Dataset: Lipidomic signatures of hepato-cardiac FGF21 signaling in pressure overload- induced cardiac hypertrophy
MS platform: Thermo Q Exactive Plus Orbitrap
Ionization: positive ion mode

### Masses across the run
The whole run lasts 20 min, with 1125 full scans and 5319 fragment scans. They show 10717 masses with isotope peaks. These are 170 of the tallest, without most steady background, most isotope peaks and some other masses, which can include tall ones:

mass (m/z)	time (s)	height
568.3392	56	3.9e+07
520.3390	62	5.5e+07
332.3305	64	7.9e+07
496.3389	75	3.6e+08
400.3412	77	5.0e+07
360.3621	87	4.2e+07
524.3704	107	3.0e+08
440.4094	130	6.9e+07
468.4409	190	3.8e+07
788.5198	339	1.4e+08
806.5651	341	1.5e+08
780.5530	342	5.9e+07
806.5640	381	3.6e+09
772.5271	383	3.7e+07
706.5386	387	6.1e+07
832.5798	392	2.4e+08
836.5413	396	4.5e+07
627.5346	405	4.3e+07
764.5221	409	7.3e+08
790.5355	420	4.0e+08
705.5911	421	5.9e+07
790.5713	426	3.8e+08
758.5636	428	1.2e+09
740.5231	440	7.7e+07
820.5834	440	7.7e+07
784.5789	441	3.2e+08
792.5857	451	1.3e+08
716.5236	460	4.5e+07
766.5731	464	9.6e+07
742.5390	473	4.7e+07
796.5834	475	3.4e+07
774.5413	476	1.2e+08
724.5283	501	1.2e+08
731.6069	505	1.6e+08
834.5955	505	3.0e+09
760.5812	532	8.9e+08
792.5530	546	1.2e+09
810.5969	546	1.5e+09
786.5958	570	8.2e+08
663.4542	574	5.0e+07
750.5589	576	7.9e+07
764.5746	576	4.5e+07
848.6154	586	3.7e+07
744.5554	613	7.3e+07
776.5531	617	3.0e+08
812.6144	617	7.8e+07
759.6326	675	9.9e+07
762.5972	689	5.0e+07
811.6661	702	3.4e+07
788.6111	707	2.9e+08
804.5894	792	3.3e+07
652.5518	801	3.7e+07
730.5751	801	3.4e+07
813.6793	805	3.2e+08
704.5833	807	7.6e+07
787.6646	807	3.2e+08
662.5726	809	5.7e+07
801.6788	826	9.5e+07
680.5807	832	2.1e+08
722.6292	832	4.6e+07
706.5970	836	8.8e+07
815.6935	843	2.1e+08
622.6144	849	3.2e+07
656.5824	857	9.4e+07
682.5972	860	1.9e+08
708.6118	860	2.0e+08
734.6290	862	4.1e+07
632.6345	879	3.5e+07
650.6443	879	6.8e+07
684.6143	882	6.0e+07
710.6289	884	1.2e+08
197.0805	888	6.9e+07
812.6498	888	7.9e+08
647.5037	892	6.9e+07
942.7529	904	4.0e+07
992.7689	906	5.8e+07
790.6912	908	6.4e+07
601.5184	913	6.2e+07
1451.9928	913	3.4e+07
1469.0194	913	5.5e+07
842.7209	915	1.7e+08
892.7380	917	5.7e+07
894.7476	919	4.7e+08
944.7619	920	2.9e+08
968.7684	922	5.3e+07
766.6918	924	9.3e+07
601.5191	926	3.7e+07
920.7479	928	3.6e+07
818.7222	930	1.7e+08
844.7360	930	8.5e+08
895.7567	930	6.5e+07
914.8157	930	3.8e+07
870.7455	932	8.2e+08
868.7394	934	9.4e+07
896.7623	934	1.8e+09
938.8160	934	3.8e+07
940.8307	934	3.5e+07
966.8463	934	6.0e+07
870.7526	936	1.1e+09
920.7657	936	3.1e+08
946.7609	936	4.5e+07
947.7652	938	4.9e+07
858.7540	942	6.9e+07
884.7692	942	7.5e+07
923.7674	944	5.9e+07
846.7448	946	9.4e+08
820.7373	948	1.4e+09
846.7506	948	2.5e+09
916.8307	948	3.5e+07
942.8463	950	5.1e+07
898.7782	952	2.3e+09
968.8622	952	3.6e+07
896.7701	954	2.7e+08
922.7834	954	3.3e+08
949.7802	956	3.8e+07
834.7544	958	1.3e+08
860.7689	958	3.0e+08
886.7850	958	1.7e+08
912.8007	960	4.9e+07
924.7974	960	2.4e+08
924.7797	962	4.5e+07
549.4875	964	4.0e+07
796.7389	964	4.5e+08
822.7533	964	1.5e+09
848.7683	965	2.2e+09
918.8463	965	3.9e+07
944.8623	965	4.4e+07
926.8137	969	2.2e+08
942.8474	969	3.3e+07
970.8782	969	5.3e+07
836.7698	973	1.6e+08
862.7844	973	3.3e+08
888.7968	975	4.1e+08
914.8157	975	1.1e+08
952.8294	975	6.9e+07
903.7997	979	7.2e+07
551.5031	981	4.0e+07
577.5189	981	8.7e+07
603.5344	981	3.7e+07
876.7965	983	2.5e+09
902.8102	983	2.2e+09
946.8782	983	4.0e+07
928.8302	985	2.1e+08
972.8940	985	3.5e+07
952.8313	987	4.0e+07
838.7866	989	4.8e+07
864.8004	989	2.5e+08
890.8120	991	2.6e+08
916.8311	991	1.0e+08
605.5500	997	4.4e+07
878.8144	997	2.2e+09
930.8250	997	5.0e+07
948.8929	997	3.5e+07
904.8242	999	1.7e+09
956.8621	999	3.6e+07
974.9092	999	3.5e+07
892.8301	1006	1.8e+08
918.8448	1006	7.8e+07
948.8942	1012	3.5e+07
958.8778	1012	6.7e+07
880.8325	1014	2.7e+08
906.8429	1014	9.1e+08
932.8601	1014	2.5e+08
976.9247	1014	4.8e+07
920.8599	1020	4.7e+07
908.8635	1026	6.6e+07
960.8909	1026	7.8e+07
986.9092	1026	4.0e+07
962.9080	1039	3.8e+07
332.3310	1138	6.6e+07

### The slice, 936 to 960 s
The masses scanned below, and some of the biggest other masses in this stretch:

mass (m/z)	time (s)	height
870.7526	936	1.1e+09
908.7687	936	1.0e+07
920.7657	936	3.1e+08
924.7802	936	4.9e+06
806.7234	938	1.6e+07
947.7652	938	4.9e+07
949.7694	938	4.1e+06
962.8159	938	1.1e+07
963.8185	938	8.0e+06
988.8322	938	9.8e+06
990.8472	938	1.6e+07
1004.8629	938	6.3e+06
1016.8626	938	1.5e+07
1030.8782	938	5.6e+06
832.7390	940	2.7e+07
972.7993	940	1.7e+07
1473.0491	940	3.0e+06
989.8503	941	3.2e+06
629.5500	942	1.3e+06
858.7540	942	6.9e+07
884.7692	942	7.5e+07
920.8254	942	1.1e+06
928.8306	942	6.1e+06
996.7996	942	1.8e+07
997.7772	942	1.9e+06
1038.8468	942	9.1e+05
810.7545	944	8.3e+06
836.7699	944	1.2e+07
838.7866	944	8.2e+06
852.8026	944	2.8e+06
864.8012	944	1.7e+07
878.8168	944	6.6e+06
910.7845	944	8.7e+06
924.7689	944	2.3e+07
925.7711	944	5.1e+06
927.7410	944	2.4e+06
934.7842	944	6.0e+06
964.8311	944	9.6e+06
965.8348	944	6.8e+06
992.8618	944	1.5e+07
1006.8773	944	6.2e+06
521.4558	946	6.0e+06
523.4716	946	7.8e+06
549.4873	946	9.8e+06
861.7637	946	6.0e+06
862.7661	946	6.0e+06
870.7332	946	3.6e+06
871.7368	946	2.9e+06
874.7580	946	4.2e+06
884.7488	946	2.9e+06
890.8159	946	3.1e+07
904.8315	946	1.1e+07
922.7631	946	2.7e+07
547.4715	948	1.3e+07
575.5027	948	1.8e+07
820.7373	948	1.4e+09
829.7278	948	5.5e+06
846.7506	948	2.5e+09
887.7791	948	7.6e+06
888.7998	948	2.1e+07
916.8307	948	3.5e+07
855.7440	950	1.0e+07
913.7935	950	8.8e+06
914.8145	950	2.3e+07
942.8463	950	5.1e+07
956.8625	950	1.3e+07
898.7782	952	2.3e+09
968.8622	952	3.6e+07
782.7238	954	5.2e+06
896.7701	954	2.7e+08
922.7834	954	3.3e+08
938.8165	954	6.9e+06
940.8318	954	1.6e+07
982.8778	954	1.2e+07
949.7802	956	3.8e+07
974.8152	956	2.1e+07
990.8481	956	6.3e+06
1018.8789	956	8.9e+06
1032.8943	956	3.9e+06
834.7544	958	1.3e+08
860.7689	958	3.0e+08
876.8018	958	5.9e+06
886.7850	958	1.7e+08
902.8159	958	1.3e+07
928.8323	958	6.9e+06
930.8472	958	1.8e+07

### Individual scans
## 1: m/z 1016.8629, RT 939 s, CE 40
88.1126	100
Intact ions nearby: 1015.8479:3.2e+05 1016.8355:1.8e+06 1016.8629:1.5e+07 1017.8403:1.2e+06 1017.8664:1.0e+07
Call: Best ion formula, uncertain: C66H114NO6+. A better scan would help confirm this. (p = 0.79)

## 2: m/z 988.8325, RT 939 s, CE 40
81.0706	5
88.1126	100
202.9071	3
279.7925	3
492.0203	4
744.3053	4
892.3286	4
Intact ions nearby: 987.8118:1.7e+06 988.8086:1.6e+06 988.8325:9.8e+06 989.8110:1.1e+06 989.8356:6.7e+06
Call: Best ion formula, uncertain: C64H110NO6+. A better scan would help confirm this. (p = 0.72).
Annotated peaks:
  81.0706: C6H9+

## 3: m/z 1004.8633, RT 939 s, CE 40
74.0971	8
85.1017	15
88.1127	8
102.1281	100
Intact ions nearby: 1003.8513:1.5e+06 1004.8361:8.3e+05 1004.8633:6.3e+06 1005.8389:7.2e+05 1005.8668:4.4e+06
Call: Best ion formula, uncertain: C65H114NO6+. (p = 0.80). Class: Glycerolipids.
Annotated peaks:
  85.1017: C6H13+

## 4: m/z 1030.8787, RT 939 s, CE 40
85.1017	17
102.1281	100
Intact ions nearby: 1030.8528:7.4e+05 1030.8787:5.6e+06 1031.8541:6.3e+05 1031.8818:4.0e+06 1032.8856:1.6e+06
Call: Best ion formula, uncertain: C67H116NO6+. The call may need more than this one scan. (p = 0.68).
Annotated peaks:
  85.1017: C6H13+

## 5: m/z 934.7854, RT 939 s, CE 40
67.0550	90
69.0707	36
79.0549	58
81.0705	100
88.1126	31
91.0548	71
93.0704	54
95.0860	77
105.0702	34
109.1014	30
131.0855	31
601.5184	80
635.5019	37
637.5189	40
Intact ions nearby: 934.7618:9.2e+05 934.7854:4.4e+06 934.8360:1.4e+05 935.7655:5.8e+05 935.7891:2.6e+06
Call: Best ion formula, uncertain: C60H104NO6+. (p = 0.89).
Annotated peaks:
  637.5189: C42H69O4+
  635.5019: C42H67O4+
  601.5184: C39H69O4+
  131.0855: C10H11+
  109.1014: C8H13+
  105.0702: C8H9+
  95.0860: C7H11+
  93.0704: C7H9+
  91.0548: C7H7+
  81.0705: C6H9+
  79.0549: C6H7+
  69.0707: C5H9+
  67.0550: C5H7+

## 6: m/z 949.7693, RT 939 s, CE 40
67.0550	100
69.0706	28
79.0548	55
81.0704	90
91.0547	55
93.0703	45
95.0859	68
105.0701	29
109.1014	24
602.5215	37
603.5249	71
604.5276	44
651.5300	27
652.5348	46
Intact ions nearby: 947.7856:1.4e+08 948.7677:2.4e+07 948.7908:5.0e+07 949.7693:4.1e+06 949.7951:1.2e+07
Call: Fragments with one fitting formula: 109.1014 C8H13+, 105.0701 C8H9+, 95.0859 C7H11+, 93.0703 C7H9+, 91.0547 C7H7+, 81.0704 C6H9+, 79.0548 C6H7+, 69.0706 C5H9+, 67.0550 C5H7+. Commonly read as 91.0547 (benzyl or tropylium), though other structures fit. The spectrum may be mixed.

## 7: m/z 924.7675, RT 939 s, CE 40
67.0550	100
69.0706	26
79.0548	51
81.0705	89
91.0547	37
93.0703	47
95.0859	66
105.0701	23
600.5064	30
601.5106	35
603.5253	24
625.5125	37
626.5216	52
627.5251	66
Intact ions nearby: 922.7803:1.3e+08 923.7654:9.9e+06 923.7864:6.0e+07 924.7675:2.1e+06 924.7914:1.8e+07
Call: Fragments with one fitting formula: 105.0701 C8H9+, 95.0859 C7H11+, 93.0703 C7H9+, 91.0547 C7H7+, 81.0705 C6H9+, 79.0548 C6H7+, 69.0706 C5H9+, 67.0550 C5H7+. Commonly read as 91.0547 (benzyl or tropylium), though other structures fit. The spectrum may be mixed.

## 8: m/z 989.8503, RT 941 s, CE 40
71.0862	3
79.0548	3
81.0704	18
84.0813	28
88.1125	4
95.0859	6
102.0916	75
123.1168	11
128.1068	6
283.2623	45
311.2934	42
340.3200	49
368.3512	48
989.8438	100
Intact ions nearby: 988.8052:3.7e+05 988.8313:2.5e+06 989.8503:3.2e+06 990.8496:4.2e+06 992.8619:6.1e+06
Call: Fragments with one fitting formula: 123.1168 C9H15+, 95.0859 C7H11+, 88.1125 C5H14N+, 84.0813 C5H10N+, 81.0704 C6H9+. Commonly read as 84.0813 (lysine or pipecolate immonium), though other structures fit.

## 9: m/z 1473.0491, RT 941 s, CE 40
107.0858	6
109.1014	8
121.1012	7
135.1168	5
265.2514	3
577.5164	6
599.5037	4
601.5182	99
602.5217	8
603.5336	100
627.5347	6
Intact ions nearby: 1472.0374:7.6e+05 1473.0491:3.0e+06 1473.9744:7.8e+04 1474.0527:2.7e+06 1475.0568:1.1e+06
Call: The ion is C81H152NO17P2+. Much of the strong signal is not assigned to this ion.

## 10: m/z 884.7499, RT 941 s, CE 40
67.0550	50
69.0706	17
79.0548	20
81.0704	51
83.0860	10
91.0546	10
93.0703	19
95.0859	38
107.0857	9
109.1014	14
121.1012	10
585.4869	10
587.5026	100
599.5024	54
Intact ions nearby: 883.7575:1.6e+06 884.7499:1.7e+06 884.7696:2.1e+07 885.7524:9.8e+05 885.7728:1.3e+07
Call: Best ion formula, uncertain: C56H100NO6+. The spectrum may be mixed.

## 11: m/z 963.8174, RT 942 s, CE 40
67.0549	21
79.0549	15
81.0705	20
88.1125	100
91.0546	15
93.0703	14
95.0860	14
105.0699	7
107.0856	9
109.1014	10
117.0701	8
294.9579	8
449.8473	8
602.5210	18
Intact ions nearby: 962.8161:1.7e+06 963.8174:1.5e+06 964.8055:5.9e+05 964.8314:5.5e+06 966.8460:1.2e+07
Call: Best ion formula, uncertain: C61H107N2O6+. This ion alone may not settle the call. (p = 0.88).
Annotated peaks:
  117.0701: C9H9+
  109.1014: C8H13+
  107.0856: C8H11+
  105.0699: C8H9+
  95.0860: C7H11+
  93.0703: C7H9+
  91.0546: C7H7+
  88.1125: C5H14N+
  81.0705: C6H9+
  79.0549: C6H7+
  67.0549: C5H7+

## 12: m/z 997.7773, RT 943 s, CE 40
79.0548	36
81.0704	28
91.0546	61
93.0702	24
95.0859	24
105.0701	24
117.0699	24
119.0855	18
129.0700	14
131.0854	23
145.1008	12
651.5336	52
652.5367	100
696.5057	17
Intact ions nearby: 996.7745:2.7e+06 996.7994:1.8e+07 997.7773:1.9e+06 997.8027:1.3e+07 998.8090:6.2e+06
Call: Fragments with one fitting formula: 131.0854 C10H11+, 129.0700 C10H9+, 119.0855 C9H11+, 117.0699 C9H9+, 105.0701 C8H9+, 95.0859 C7H11+, 93.0702 C7H9+, 91.0546 C7H7+, 81.0704 C6H9+, 79.0548 C6H7+. Commonly read as 91.0546 (benzyl or tropylium), though other structures fit. The spectrum may be mixed.

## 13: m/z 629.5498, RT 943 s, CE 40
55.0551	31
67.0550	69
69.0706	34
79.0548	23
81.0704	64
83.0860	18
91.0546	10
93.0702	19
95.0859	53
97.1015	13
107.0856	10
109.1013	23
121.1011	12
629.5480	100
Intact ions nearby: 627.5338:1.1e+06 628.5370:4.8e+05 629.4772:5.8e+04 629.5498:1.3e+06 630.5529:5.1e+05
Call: Best ion formula, uncertain: C41H73O4+. (p = 0.74).
Annotated peaks:
  629.5480: C41H73O4+ precursor
  121.1011: C9H13+
  109.1013: C8H13+
  107.0856: C8H11+
  97.1015: C7H13+
  95.0859: C7H11+
  93.0702: C7H9+
  91.0546: C7H7+
  83.0860: C6H11+
  81.0704: C6H9+
  79.0548: C6H7+
  69.0706: C5H9+
  67.0550: C5H7+
  55.0551: C4H7+

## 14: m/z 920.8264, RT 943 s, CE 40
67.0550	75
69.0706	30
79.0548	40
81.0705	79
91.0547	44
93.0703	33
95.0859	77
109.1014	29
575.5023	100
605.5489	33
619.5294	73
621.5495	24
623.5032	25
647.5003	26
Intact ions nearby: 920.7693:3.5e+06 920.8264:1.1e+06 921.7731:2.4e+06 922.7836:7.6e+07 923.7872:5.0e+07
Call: Best ion formula, uncertain: C57H110NO7+. This ion alone may not settle the call. (p = 0.80) The spectrum may be mixed.
Annotated peaks:
  621.5495: C39H73O5+
  619.5294: C39H71O5+
  605.5489: C39H73O4+
  575.5023: C37H67O4+
  109.1014: C8H13+
  95.0859: C7H11+
  93.0703: C7H9+
  91.0547: C7H7+
  81.0705: C6H9+
  79.0548: C6H7+
  69.0706: C5H9+
  67.0550: C5H7+

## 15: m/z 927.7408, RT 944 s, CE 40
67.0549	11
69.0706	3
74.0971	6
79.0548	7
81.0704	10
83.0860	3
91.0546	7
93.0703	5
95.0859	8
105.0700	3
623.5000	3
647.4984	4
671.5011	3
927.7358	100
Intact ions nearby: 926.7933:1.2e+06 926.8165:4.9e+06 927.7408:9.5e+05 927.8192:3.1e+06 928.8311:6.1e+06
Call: Fragments with one fitting formula: 105.0700 C8H9+, 95.0859 C7H11+, 93.0703 C7H9+, 91.0546 C7H7+, 83.0860 C6H11+, 81.0704 C6H9+, 79.0548 C6H7+, 74.0971 C4H12N+, 69.0706 C5H9+, 67.0549 C5H7+. Commonly read as 91.0546 (benzyl or tropylium), though other structures fit. The spectrum may be mixed.

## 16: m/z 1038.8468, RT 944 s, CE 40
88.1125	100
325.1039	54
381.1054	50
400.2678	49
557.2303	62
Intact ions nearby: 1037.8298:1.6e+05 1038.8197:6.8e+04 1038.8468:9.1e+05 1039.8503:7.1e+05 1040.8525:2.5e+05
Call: Best ion formula, uncertain: C68H112NO6+.

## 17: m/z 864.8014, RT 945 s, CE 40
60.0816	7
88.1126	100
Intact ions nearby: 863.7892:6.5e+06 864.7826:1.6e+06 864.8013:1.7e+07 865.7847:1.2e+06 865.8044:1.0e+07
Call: Best ion formula, uncertain: C54H106NO6+. (p = 0.79)

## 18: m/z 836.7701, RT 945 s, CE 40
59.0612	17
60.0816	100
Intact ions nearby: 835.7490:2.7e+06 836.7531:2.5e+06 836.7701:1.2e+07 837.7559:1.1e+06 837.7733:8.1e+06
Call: Best ion formula, uncertain: C52H102NO6+. (p = 0.80).
Annotated peaks:
  60.0816: C3H10N+

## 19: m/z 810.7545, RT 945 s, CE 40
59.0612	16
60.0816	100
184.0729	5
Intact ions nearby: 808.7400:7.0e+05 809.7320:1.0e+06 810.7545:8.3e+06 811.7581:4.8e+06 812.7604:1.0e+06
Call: Best ion formula, uncertain: C50H100NO6+. (p = 0.87).
Annotated peaks:
  60.0816: C3H10N+

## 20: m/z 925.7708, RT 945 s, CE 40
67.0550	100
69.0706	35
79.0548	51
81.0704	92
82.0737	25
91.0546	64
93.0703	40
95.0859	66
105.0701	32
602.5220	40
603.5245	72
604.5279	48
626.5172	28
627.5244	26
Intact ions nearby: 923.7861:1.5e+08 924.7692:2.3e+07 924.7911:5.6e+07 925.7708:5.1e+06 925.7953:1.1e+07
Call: Fragments with one fitting formula: 105.0701 C8H9+, 95.0859 C7H11+, 93.0703 C7H9+, 91.0546 C7H7+, 81.0704 C6H9+, 79.0548 C6H7+, 69.0706 C5H9+, 67.0550 C5H7+. Commonly read as 91.0546 (benzyl or tropylium), though other structures fit. The spectrum may be mixed.

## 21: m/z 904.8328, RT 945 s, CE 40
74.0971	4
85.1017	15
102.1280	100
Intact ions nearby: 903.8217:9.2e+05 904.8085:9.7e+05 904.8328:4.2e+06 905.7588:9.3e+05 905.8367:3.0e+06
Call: Best ion formula, uncertain: C57H110NO6+. (p = 0.86).
Annotated peaks:
  85.1017: C6H13+

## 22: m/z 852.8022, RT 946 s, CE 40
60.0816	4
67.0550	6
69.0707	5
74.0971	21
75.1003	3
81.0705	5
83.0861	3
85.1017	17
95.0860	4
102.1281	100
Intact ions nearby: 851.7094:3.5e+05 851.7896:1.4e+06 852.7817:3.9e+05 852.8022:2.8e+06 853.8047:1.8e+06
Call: Fragments with one fitting formula: 102.1281 C6H16N+, 85.1017 C6H13+, 74.0971 C4H12N+, 69.0707 C5H9+, 67.0550 C5H7+.

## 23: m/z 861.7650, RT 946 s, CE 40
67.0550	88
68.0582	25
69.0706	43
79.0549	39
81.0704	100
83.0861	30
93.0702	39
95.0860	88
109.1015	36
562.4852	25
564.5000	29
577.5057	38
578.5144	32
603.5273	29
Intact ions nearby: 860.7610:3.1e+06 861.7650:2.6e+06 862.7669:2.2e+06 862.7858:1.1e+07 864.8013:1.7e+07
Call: Best ion formula, uncertain: C53H101N2O6+. This ion alone may not settle the call. (p = 0.67).
Annotated peaks:
  603.5273: C38H69NO4+•
  578.5144: C36H68NO4+
  577.5057: C36H67NO4+•
  564.5000: C35H66NO4+
  562.4852: C35H64NO4+
  109.1015: C8H13+
  95.0860: C7H11+
  93.0702: C7H9+
  83.0861: C6H11+
  81.0704: C6H9+
  79.0549: C6H7+
  69.0706: C5H9+
  67.0550: C5H7+

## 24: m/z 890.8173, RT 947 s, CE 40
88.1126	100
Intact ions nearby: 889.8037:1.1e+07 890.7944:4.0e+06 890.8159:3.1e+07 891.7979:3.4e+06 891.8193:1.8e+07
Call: Best ion formula, uncertain: C56H108NO6+. A better scan would help confirm this. (p = 0.82)

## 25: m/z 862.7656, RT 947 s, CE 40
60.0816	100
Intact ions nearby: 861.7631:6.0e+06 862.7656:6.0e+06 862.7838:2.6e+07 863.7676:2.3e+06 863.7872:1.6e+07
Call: Best ion formula, uncertain: C54H102NO6+. What was isolated is the M+2 isotope of that ion. (p = 0.73) The spectrum may be mixed.

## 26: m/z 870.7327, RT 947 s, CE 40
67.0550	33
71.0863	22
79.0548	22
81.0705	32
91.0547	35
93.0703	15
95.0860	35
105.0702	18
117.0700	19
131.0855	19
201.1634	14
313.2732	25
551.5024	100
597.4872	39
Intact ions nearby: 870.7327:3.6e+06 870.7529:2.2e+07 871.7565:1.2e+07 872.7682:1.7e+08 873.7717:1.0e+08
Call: Fragments with one fitting formula: 131.0855 C10H11+, 117.0700 C9H9+, 105.0702 C8H9+, 95.0860 C7H11+, 93.0703 C7H9+, 91.0547 C7H7+, 81.0705 C6H9+, 79.0548 C6H7+, 71.0863 C5H11+, 67.0550 C5H7+. Commonly read as 91.0547 (benzyl or tropylium), though other structures fit. The spectrum may be mixed.

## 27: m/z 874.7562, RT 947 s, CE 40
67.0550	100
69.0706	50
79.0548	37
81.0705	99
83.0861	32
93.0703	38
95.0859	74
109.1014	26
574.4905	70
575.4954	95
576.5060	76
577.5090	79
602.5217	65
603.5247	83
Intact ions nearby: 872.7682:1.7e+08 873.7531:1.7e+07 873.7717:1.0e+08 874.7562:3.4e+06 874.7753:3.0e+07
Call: Fragments with one fitting formula: 109.1014 C8H13+, 95.0859 C7H11+, 93.0703 C7H9+, 83.0861 C6H11+, 81.0705 C6H9+, 79.0548 C6H7+, 69.0706 C5H9+, 67.0550 C5H7+. The spectrum may be mixed.

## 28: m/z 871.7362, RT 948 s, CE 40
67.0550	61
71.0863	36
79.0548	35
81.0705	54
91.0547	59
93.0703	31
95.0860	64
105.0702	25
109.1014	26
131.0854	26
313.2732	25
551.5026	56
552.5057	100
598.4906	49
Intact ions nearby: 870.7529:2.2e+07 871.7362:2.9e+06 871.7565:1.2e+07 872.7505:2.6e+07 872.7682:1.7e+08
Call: Fragments with one fitting formula: 131.0854 C10H11+, 109.1014 C8H13+, 105.0702 C8H9+, 95.0860 C7H11+, 93.0703 C7H9+, 91.0547 C7H7+, 81.0705 C6H9+, 79.0548 C6H7+, 71.0863 C5H11+, 67.0550 C5H7+. Commonly read as 91.0547 (benzyl or tropylium), though other structures fit. The spectrum may be mixed.

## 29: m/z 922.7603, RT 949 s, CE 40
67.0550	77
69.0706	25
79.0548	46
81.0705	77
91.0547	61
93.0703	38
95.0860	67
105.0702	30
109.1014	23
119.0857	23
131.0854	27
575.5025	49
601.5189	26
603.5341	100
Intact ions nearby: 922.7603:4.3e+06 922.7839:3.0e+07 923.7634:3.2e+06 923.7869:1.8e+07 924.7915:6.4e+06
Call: Fragments with one fitting formula: 131.0854 C10H11+, 119.0857 C9H11+, 109.1014 C8H13+, 105.0702 C8H9+, 95.0860 C7H11+, 93.0703 C7H9+, 91.0547 C7H7+, 81.0705 C6H9+, 79.0548 C6H7+, 69.0706 C5H9+, 67.0550 C5H7+. Commonly read as 91.0547 (benzyl or tropylium), though other structures fit. The spectrum may be mixed.

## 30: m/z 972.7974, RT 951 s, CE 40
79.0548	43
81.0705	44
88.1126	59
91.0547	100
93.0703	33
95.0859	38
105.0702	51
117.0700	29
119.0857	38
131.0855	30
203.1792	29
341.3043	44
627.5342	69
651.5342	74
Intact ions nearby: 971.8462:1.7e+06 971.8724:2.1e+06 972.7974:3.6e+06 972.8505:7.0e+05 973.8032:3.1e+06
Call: The ion is C63H106NO6+. (p = 0.99).
Annotated peaks:
  651.5342: C43H71O4+
  627.5342: C41H71O4+
  341.3043: C21H41O3+
  203.1792: C15H23+
  131.0855: C10H11+
  119.0857: C9H11+
  117.0700: C9H9+
  105.0702: C8H9+
  95.0859: C7H11+
  93.0703: C7H9+
  91.0547: C7H7+
  81.0705: C6H9+
  79.0548: C6H7+

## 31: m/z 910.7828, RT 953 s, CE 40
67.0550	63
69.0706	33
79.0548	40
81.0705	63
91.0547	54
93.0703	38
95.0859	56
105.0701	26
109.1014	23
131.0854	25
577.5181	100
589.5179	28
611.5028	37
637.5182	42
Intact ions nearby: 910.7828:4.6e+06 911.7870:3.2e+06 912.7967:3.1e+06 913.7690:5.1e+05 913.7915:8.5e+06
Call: Lipid: TG 55:6 (C58H100O6, [M+NH4]+). Only the total of carbons and double bonds is known.
Annotated peaks:
  637.5182: C42H69O4+
  611.5028: C40H67O4+
  589.5179: C38H69O4+
  577.5181: C37H69O4+
  131.0854: C10H11+
  109.1014: C8H13+
  105.0701: C8H9+
  95.0859: C7H11+
  93.0703: C7H9+
  91.0547: C7H7+
  81.0705: C6H9+
  79.0548: C6H7+
  69.0706: C5H9+
  67.0550: C5H7+

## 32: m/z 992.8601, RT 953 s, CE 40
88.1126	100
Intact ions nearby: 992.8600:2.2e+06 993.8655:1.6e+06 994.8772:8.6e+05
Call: Best ion formula, uncertain: C64H114NO6+. A better scan would help confirm this. (p = 0.73)

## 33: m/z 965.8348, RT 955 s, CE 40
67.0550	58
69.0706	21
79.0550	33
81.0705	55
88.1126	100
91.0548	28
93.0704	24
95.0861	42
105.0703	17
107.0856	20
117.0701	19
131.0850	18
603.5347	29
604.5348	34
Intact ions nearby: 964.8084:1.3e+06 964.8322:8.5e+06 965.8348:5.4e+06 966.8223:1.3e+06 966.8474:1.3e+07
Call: Best ion formula, uncertain: C62H110NO6+. What was isolated is the M+1 isotope of that ion. (p = 0.85)

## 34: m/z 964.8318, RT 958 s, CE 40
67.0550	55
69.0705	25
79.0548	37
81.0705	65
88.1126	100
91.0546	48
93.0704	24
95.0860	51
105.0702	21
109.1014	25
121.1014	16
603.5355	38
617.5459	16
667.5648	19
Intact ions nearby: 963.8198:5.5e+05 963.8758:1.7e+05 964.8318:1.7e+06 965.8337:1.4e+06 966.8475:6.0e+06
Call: Best ion formula, uncertain: C62H110NO6+. (p = 0.83).
Annotated peaks:
  667.5648: C44H75O4+
  603.5355: C39H71O4+
  121.1014: C9H13+
  109.1014: C8H13+
  105.0702: C8H9+
  95.0860: C7H11+
  93.0704: C7H9+
  91.0546: C7H7+
  81.0705: C6H9+
  79.0548: C6H7+
  69.0705: C5H9+
  67.0550: C5H7+

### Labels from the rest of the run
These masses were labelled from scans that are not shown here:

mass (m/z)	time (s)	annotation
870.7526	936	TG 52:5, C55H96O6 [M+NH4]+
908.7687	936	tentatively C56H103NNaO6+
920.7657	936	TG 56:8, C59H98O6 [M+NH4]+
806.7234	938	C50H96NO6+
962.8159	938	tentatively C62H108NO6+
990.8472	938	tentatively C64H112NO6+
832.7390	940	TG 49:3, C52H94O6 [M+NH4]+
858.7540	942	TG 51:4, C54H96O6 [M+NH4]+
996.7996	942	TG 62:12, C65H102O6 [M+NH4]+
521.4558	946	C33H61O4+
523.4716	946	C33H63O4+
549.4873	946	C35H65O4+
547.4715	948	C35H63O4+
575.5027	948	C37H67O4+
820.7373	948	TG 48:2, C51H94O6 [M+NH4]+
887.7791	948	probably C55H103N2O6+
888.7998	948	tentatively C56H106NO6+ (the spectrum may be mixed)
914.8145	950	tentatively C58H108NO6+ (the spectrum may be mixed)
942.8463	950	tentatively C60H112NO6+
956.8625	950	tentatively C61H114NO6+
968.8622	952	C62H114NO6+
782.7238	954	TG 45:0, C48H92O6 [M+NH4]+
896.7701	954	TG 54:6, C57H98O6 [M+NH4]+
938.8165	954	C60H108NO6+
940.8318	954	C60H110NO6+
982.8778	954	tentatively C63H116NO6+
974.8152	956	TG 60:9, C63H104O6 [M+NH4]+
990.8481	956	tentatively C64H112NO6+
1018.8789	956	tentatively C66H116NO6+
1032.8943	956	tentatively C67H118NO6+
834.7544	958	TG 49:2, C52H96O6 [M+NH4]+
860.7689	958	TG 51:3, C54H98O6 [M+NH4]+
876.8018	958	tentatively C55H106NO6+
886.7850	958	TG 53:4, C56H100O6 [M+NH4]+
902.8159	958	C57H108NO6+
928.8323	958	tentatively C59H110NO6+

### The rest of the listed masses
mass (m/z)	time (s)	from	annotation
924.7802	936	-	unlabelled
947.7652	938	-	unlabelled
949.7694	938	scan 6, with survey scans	probably an isotope peak of 947.7652
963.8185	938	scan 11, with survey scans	probably an isotope peak of 962.8159, and not the ion that its scan alone suggests
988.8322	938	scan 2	tentatively C64H110NO6+
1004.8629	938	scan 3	tentatively C65H114NO6+
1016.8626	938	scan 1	tentatively C66H114NO6+
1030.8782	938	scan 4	tentatively C67H116NO6+
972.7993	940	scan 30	C63H106NO6+
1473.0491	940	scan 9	probably C81H152NO17P2+ (the spectrum may be mixed)
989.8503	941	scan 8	unlabelled
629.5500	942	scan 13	tentatively C41H73O4+
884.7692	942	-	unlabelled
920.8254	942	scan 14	tentatively C57H110NO7+ (the spectrum may be mixed)
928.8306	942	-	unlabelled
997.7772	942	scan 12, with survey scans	probably an isotope peak of 996.7742
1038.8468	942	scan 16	tentatively C68H112NO6+
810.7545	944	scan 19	tentatively C50H100NO6+
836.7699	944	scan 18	tentatively C52H102NO6+
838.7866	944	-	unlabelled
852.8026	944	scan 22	unlabelled
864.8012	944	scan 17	tentatively C54H106NO6+
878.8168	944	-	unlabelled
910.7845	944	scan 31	TG 55:6, C58H100O6 [M+NH4]+
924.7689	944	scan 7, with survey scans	probably an isotope peak of 922.7808
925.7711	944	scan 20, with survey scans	probably an isotope peak of 923.7674
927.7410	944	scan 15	unlabelled
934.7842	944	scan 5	tentatively C60H104NO6+
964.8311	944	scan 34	tentatively C62H110NO6+
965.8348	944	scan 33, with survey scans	probably an isotope peak of 964.8311
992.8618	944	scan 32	tentatively C64H114NO6+
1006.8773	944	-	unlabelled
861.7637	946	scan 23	tentatively C53H101N2O6+
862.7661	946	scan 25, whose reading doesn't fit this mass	unlabelled
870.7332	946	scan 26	unlabelled
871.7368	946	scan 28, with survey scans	probably an isotope peak of 870.7332
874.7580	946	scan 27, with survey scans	probably an isotope peak of 872.7662
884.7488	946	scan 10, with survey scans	probably an isotope peak of 882.7557
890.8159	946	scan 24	tentatively C56H108NO6+
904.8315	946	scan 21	tentatively C57H110NO6+
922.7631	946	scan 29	unlabelled
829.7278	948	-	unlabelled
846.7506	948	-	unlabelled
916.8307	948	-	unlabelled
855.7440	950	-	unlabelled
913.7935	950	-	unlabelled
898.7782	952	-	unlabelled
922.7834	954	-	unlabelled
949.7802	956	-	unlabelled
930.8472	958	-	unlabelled